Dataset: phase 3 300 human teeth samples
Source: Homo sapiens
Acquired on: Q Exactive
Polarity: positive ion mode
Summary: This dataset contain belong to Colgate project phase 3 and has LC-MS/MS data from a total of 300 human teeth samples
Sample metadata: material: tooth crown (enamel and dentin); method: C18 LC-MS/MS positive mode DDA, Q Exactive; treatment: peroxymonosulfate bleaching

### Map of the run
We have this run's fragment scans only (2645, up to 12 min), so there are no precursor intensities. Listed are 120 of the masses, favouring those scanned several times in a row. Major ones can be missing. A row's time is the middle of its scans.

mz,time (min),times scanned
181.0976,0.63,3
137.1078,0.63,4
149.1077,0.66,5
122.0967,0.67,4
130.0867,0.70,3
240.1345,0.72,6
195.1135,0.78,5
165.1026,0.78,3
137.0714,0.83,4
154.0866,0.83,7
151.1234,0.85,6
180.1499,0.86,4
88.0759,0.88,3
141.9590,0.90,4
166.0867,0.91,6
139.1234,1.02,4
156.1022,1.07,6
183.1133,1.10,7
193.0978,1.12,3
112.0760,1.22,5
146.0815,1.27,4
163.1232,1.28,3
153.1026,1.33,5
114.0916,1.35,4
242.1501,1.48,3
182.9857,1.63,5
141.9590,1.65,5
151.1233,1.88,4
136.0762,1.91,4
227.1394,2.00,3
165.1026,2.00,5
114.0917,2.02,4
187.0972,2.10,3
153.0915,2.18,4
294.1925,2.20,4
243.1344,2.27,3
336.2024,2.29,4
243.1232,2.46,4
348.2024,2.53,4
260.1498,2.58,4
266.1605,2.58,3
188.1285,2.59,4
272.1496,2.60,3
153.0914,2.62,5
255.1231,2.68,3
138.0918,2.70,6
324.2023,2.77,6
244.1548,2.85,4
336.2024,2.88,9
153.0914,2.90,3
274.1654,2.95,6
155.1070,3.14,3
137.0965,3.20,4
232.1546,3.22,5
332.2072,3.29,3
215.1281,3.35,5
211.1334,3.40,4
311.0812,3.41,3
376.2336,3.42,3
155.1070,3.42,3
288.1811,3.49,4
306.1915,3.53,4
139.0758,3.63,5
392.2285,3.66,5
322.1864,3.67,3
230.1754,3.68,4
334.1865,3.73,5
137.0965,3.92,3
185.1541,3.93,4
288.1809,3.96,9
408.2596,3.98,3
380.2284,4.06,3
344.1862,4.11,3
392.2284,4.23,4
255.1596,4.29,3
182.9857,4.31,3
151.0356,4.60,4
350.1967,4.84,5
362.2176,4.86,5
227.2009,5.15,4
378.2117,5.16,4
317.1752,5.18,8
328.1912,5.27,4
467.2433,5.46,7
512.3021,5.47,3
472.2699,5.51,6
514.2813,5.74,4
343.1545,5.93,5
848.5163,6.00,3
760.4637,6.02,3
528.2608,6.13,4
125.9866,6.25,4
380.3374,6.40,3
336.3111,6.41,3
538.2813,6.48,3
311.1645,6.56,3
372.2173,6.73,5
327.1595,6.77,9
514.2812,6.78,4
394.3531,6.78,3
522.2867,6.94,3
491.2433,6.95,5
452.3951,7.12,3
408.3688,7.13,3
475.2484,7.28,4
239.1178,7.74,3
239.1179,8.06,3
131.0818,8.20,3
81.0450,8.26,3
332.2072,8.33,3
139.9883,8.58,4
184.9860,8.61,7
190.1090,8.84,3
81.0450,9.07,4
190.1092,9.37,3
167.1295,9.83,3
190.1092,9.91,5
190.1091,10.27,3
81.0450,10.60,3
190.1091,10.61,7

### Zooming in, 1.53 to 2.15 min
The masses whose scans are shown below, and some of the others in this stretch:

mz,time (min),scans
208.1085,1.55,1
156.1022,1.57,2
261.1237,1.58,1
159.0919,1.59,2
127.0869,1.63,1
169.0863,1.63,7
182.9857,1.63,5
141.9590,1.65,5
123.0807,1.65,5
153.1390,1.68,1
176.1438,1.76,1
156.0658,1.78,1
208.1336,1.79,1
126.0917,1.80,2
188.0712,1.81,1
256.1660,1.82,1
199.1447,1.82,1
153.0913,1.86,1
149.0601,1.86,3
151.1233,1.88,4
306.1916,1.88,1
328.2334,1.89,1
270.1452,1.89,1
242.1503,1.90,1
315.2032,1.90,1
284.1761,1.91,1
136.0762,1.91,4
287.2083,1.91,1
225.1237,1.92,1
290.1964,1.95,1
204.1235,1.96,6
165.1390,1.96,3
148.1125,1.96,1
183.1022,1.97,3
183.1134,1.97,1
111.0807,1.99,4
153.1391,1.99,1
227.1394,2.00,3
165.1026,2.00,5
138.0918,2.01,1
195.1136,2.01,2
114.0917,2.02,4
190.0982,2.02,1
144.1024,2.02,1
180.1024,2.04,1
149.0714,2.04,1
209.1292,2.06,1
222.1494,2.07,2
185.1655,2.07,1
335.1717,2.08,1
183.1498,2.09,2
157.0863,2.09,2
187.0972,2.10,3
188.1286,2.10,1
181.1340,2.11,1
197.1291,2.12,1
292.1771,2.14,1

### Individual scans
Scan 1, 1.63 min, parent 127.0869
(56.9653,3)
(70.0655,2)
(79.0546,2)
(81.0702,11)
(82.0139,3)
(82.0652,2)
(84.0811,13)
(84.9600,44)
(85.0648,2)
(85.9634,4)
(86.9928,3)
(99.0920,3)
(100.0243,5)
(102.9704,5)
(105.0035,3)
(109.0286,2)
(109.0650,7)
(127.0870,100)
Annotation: Ion formula probably C6H11N2O+.

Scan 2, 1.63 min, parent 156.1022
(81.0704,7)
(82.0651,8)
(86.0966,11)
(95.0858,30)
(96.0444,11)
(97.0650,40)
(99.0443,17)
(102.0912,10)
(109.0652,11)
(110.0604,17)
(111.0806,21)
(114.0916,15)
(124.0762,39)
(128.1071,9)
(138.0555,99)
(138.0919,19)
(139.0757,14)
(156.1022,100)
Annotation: Ion C8H14NO2+, likely [M+H]+ of C8H13NO2; structure open. (p = 0.71).
Peaks:
  156.1022: precursor
  139.0757: C8H11O2+ (NH3 lost)
  138.0919: C8H12NO+ (H2O lost)
  128.1071: C7H14NO+ (CO lost)
  124.0762: C7H10NO+ (CH4O lost)
  114.0916: C6H12NO+ (C2H2O lost)
  111.0806: C7H11O+ (CH3NO lost)
  110.0604: C6H8NO+ (C2H6O lost)
  109.0652: C7H9O+ (CH5NO lost)
  102.0912: C5H12NO+ (C3H2O lost)
  99.0443: C5H7O2+ (C3H7N lost)
  97.0650: C6H9O+ (C2H5NO lost)
  96.0444: C5H6NO+ (C3H8O lost)
  95.0858: C7H11+ (CH3NO2 lost)
  86.0966: C5H12N+ (C3H2O2 lost)
  82.0651: C5H8N+ (C3H6O2 lost)
  81.0704: C6H9+ (C2H5NO2 lost)

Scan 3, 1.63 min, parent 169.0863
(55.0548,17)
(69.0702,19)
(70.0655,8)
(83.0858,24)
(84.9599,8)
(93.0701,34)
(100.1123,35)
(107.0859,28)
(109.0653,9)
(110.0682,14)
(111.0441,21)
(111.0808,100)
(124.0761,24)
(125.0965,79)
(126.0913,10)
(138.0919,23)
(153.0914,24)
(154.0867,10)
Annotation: Ion C9H13O3+, likely [M+H]+ of C9H12O3; structure open. (p = 0.78).
Peaks:
  125.0965: C8H13O+ (CO2 lost)
  111.0808: C7H11O+ (C2H2O2 lost)
  111.0441: C6H7O2+ (C3H6O lost)
  109.0653: C7H9O+ (C2H4O2 lost)
  107.0859: C8H11+ (CH2O3 lost)
  93.0701: C7H9+ (C2H4O3 lost)
  83.0858: C6H11+ (C3H2O3 lost)
  69.0702: C5H9+
  55.0548: C4H7+

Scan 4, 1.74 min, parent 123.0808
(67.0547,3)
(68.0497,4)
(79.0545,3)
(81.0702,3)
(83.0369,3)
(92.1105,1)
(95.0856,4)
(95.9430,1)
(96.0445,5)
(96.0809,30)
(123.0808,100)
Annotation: Ion C8H11O+, likely [M+H]+ of C8H10O; structure open.

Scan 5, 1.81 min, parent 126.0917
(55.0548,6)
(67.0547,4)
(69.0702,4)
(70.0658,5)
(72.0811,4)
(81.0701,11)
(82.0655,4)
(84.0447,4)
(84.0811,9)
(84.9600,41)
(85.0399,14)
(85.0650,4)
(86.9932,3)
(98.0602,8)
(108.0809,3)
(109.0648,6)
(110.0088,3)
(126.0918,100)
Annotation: Ion formula probably C7H12NO+. (p = 0.86).
Peaks:
  126.0918: precursor
  109.0648: C7H9O+ (NH3 lost)
  108.0809: C7H10N+ (H2O lost)
  98.0602: C5H8NO+ (C2H4 lost)
  85.0650: C5H9O+ (C2H3N lost)
  84.0811: C5H10N+ (C2H2O lost)
  84.0447: C4H6NO+ (C3H6 lost)
  82.0655: C5H8N+ (C2H4O lost)
  81.0701: C6H9+ (CH3NO lost)
  72.0811: C4H10N+ (C3H2O lost)
  70.0658: C4H8N+ (C3H4O lost)
  69.0702: C5H9+ (C2H3NO lost)
  67.0547: C5H7+ (C2H5NO lost)
  55.0548: C4H7+ (C3H5NO lost)

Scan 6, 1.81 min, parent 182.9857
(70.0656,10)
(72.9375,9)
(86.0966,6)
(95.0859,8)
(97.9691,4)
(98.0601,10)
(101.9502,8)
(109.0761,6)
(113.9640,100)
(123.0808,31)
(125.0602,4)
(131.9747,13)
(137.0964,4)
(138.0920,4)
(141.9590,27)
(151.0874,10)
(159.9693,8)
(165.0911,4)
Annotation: Likely iron adduct ion: FeC5H7N2O2+. (p = 0.70)

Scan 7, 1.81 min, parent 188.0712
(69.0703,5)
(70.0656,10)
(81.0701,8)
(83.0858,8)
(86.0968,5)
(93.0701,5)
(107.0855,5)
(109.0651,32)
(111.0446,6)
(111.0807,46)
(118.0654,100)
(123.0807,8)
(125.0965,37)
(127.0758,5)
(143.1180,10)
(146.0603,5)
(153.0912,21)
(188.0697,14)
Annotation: Ion formula C11H10NO2+; adduct and structure open.

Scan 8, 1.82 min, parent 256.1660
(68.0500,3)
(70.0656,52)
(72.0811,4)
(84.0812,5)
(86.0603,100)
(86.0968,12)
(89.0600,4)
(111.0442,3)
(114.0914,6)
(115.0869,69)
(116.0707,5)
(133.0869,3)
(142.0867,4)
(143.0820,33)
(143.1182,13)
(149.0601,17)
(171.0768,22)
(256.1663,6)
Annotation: Ion formula probably C12H22N3O3+. (p = 0.82). Class: Carboxylic acids and derivatives.
Peaks:
  256.1663: precursor
  171.0768: C7H11N2O3+ (C5H11N lost)
  149.0601: C9H9O2+
  143.1182: C7H15N2O+
  143.0820: C6H11N2O2+
  116.0707: C5H10NO2+
  115.0869: C5H11N2O+
  114.0914: C6H12NO+
  86.0968: C5H12N+
  86.0603: C4H8NO+
  84.0812: C5H10N+
  70.0656: C4H8N+

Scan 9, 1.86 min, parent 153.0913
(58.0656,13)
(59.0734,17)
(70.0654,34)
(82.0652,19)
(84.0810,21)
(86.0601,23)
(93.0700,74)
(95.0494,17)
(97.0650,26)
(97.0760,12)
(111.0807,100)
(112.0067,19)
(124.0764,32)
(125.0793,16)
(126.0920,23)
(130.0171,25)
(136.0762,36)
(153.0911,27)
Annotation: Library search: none. No formula scored well. Precursor loses C2H2O to 111.0807, C2H4O2 to 93.0700. By mass alone: 124.0764 C7H10NO+, 111.0807 C7H11O+, 97.0760 C5H9N2+, 97.0650 C6H9O+, 95.0494 C6H7O+, 93.0700 C7H9+, 86.0601 C4H8NO+, 84.0810 C5H10N+, 82.0652 C5H8N+, 58.0656 C3H8N+.

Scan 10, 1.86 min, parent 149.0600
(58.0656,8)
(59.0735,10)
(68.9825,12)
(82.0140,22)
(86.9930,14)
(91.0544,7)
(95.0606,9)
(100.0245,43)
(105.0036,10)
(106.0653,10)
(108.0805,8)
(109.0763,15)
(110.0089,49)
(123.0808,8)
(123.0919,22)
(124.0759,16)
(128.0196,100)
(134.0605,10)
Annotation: Ion formula C9H9O2+; adduct and structure open. A better scan would help confirm this. Some main peaks are unassigned, so the spectrum may be mixed.

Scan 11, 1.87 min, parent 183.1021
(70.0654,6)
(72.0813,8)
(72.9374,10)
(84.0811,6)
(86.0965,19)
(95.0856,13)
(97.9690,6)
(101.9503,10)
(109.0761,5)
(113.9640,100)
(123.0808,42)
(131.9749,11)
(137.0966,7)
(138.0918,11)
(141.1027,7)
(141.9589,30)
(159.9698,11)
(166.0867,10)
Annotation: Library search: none. No formula scored well. By mass alone: 141.1027 C7H13N2O+, 138.0918 C8H12NO+, 137.0966 C9H13O+, 109.0761 C6H9N2+, 95.0856 C7H11+, 72.0813 C4H10N+.

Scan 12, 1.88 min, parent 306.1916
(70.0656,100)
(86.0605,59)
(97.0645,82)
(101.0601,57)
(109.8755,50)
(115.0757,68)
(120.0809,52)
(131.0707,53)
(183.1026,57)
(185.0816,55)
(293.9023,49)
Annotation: Ion formula probably C14H28NO6+. (p = 0.65).
Peaks:
  131.0707: C6H11O3+
  120.0809: C8H10N+
  115.0757: C6H11O2+
  101.0601: C5H9O2+
  97.0645: C6H9O+
  86.0605: C4H8NO+
  70.0656: C4H8N+

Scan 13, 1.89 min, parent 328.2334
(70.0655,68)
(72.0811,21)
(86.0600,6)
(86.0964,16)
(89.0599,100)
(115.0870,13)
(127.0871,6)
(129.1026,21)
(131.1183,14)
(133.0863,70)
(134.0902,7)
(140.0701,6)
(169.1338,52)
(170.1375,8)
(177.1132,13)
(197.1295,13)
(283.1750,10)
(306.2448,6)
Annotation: Ion formula probably C14H34NO7+. The call may need more than this one scan. (p = 0.57).
Peaks:
  283.1750: C12H27O7+ (C2H7N lost)
  177.1132: C8H17O4+
  133.0863: C6H13O3+
  89.0599: C4H9O2+

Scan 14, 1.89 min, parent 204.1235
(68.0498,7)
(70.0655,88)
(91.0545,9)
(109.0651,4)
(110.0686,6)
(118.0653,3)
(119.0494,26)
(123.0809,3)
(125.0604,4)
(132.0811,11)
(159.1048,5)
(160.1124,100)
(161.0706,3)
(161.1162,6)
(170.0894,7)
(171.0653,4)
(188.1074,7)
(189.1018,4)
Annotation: Ion formula C9H18NO4+; adduct and structure open. A better scan would help confirm this. (p = 0.98).
Peaks:
  119.0494: C8H7O+
  109.0651: C7H9O+
  91.0545: C7H7+

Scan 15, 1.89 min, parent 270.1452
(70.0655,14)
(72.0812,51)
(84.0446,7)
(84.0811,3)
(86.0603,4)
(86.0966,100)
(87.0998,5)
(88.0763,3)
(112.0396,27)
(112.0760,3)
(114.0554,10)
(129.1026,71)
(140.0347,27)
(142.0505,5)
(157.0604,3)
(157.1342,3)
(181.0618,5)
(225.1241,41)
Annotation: Ion formula probably C12H20N3O4+. (p = 0.59).
Peaks:
  225.1241: C11H17N2O3+ (CH3NO lost)
  181.0618: C8H9N2O3+ (C4H11NO lost)
  142.0505: C6H8NO3+
  140.0347: C6H6NO3+
  129.1026: C6H13N2O+
  114.0554: C5H8NO2+
  112.0396: C5H6NO2+
  86.0966: C5H12N+
  84.0446: C4H6NO+
  72.0812: C4H10N+
  70.0655: C4H8N+

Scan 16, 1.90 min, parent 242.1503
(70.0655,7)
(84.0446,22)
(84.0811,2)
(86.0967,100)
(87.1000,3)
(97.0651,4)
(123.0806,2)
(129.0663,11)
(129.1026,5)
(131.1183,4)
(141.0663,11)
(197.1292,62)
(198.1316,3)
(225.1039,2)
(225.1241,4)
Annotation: Tentatively CC(C)CC1NC(=O)C(CCC(N)=O)NC1=O or a related isomer (C11H19N3O3, [M+H]+). (p = 0.50). Class: Carboxylic acids and derivatives.
Peaks:
  197.1292: C10H17N2O2+ (CH3NO lost)
  141.0663: C6H9N2O2+
  131.1183: C6H15N2O+
  129.1026: C6H13N2O+
  129.0663: C5H9N2O2+
  97.0651: C6H9O+
  86.0967: C5H12N+
  84.0446: C4H6NO+
  70.0655: C4H8N+

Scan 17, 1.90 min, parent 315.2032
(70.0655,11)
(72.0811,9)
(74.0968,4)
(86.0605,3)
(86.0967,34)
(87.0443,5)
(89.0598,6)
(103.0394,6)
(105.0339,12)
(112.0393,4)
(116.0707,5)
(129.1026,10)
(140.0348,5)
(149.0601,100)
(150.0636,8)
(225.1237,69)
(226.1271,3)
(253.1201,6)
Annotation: Ion formula probably C14H27N4O4+. This ion alone may not settle the call. (p = 0.73).
Peaks:
  225.1237: C11H17N2O3+ (C3H10N2O lost)
  149.0601: C9H9O2+
  140.0348: C6H6NO3+
  129.1026: C6H13N2O+
  116.0707: C5H10NO2+
  112.0393: C5H6NO2+
  105.0339: C7H5O+
  103.0394: C4H7O3+
  87.0443: C4H7O2+
  86.0967: C5H12N+
  72.0811: C4H10N+
  70.0655: C4H8N+

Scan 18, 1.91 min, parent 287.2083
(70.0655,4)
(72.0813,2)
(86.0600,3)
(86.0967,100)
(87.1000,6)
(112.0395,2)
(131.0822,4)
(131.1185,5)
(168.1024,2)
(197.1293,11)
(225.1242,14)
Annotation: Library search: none. Formula candidates: C13H27N4O3+ 0.75. Top candidate: [M+H]+ of C13H26N4O3. Assuming C13H27N4O3+: assigned product ions: 197.1293 C10H17N2O2+, 131.1185 C6H15N2O+, 86.0967 C5H12N+.

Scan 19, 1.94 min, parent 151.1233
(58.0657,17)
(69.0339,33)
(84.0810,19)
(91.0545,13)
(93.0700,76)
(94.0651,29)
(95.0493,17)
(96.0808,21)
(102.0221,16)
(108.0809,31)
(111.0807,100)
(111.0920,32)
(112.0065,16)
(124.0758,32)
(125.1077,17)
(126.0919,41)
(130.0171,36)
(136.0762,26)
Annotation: Ion formula probably C9H15N2+. A better scan would help confirm this. Some main peaks are unassigned, so the spectrum may be mixed.

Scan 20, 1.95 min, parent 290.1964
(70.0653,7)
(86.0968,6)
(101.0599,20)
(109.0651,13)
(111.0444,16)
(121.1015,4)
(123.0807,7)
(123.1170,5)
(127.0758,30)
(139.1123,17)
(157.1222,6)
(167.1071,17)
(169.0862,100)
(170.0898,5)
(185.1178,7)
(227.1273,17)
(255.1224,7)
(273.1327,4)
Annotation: Ion formula probably C14H28NO5+. Some main peaks are unassigned, so the spectrum may be mixed.

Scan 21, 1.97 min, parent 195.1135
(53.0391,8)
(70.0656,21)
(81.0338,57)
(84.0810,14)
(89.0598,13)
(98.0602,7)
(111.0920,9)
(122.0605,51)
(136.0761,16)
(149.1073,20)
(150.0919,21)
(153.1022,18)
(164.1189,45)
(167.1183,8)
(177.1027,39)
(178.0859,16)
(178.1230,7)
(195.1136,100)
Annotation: Ion C10H15N2O2+, likely [M+H]+ of C10H14N2O2; structure open. (p = 0.85).
Peaks:
  195.1136: precursor
  178.0859: C10H12NO2+ (NH3 lost)
  177.1027: C10H13N2O+ (H2O lost)
  167.1183: C9H15N2O+ (CO lost)
  153.1022: C8H13N2O+ (C2H2O lost)
  150.0919: C9H12NO+ (CH3NO lost)
  149.1073: C9H13N2+ (CH2O2 lost)
  136.0761: C8H10NO+ (C2H5NO lost)
  122.0605: C7H8NO+ (C3H7NO lost)
  111.0920: C6H11N2+ (C4H4O2 lost)
  98.0602: C5H8NO+ (C5H7NO lost)
  84.0810: C5H10N+
  81.0338: C5H5O+
  70.0656: C4H8N+
  53.0391: C4H5+

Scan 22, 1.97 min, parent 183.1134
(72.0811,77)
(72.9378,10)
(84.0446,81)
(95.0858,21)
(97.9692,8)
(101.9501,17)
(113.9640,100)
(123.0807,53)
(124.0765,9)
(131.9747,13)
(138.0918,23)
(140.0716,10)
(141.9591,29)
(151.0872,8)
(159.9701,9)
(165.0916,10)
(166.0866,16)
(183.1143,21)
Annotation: Ion formula C9H15N2O2+; adduct and structure open. A better scan would help confirm this. (p = 0.94).
Peaks:
  183.1143: precursor
  166.0866: C9H12NO2+ (NH3 lost)
  151.0872: C8H11N2O+ (CH4O lost)
  140.0716: C7H10NO2+ (C2H5N lost)
  138.0918: C8H12NO+ (CH3NO lost)
  124.0765: C7H10NO+ (C2H5NO lost)
  95.0858: C7H11+ (C2H4N2O2 lost)
  84.0446: C4H6NO+ (C5H9NO lost)
  72.0811: C4H10N+

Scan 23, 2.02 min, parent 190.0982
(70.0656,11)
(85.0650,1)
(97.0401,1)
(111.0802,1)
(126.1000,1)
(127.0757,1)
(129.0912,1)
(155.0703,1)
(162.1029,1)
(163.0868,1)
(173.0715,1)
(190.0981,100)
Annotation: Ion formula probably C10H12N3O+. (p = 0.72).
Peaks:
  190.0981: precursor
  173.0715: C10H9N2O+ (NH3 lost)
  163.0868: C9H11N2O+ (HCN lost)
  162.1029: C9H12N3+ (CO lost)
  97.0401: C4H5N2O+ (C6H7N lost)
  85.0650: C5H9O+
  70.0656: C4H8N+

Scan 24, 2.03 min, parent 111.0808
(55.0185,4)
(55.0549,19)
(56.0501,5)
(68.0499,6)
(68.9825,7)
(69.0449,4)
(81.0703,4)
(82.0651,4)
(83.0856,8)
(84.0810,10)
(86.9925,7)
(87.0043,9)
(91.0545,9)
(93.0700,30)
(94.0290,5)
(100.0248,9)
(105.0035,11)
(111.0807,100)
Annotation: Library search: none. No formula scored well. Precursor loses H2O to 93.0700, CO to 83.0856, CH2O to 81.0703, C4H8 to 55.0185. By mass alone: 93.0700 C7H9+, 83.0856 C6H11+, 82.0651 C5H8N+, 81.0703 C6H9+, 69.0449 C3H5N2+, 68.0499 C4H6N+, 56.0501 C3H6N+, 55.0185 C3H3O+.

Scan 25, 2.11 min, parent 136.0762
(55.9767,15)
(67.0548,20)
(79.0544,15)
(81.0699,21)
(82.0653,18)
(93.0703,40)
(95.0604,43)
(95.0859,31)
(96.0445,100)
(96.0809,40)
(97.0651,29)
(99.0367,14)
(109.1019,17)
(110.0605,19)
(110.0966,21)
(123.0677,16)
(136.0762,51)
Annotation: Ion formula C8H10NO+; adduct and structure open. (p = 0.95).
Peaks:
  136.0762: precursor
  110.0605: C6H8NO+ (C2H2 lost)
  97.0651: C6H9O+ (C2HN lost)
  96.0445: C5H6NO+ (C3H4 lost)
  93.0703: C7H9+ (HNCO lost)
  82.0653: C5H8N+ (C3H2O lost)
  81.0699: C6H9+ (C2HNO lost)
  79.0544: C6H7+ (C2H3NO lost)
  67.0548: C5H7+ (C3H3NO lost)

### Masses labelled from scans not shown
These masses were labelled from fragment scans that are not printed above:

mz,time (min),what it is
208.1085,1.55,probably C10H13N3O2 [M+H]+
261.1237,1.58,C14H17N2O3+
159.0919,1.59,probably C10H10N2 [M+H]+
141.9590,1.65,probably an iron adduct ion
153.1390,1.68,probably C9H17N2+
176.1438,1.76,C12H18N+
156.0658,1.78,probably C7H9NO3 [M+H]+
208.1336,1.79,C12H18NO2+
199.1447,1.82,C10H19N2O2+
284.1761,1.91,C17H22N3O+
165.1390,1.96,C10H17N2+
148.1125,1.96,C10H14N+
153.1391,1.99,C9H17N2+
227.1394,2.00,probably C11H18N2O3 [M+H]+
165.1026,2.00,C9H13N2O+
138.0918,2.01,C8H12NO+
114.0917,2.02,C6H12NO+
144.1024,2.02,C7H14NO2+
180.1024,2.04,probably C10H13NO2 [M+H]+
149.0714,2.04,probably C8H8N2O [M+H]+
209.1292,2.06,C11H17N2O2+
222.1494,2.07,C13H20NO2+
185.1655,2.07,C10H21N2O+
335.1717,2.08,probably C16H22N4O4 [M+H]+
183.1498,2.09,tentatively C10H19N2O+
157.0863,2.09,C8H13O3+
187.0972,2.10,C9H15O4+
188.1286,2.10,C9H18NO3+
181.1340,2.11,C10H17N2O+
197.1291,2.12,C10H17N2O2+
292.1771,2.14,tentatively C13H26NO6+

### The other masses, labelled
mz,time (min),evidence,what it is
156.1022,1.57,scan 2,probably C8H13NO2 [M+H]+
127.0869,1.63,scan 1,tentatively C6H11N2O+
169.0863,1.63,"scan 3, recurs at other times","probably C9H12O3 [M+H]+ (perhaps background, or a peak's tail)"
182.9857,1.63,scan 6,probably an iron adduct ion
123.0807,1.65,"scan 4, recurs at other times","probably C8H10O [M+H]+ (perhaps background, or a peak's tail)"
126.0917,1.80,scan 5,tentatively C7H12NO+
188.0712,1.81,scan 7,probably C11H10NO2+
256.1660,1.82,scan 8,tentatively C12H22N3O3+
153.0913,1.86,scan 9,not assigned
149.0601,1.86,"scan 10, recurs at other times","probably C9H9O2+ (the spectrum may be mixed) (perhaps background, or a peak's tail)"
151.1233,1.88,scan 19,tentatively C9H15N2+ (the spectrum may be mixed)
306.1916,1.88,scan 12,tentatively C14H28NO6+
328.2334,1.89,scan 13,tentatively C14H34NO7+
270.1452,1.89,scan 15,tentatively C12H20N3O4+
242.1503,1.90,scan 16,"tentatively CC(C)CC1NC(=O)C(CCC(N)=O)NC1=O or an isomer, C11H19N3O3 [M+H]+"
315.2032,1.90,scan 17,tentatively C14H27N4O4+
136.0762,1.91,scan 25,C8H10NO+
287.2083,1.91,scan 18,not assigned
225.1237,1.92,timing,probably [M+H-NH3]+ of the molecule that gives 242.1503 (tentatively CC(C)CC1NC(=O)C(CCC(N)=O)NC1=O or an isomer)
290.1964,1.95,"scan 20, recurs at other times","tentatively C14H28NO5+ (the spectrum may be mixed) (perhaps background, or a peak's tail)"
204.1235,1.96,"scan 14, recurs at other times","probably C9H18NO4+ (perhaps background, or a peak's tail)"
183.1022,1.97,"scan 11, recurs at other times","not assigned (perhaps background, or a peak's tail)"
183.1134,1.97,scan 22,probably C9H15N2O2+
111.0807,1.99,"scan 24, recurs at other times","not assigned (perhaps background, or a peak's tail)"
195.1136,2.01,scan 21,probably C10H14N2O2 [M+H]+
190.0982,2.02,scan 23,tentatively C10H12N3O+

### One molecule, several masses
- At 1.90 min, 2 masses probably come from one molecule, tentatively CC(C)CC1NC(=O)C(CCC(N)=O)NC1=O or an isomer (C11H19N3O3): 242.1503 [M+H]+ and 225.1237 [M+H-NH3]+.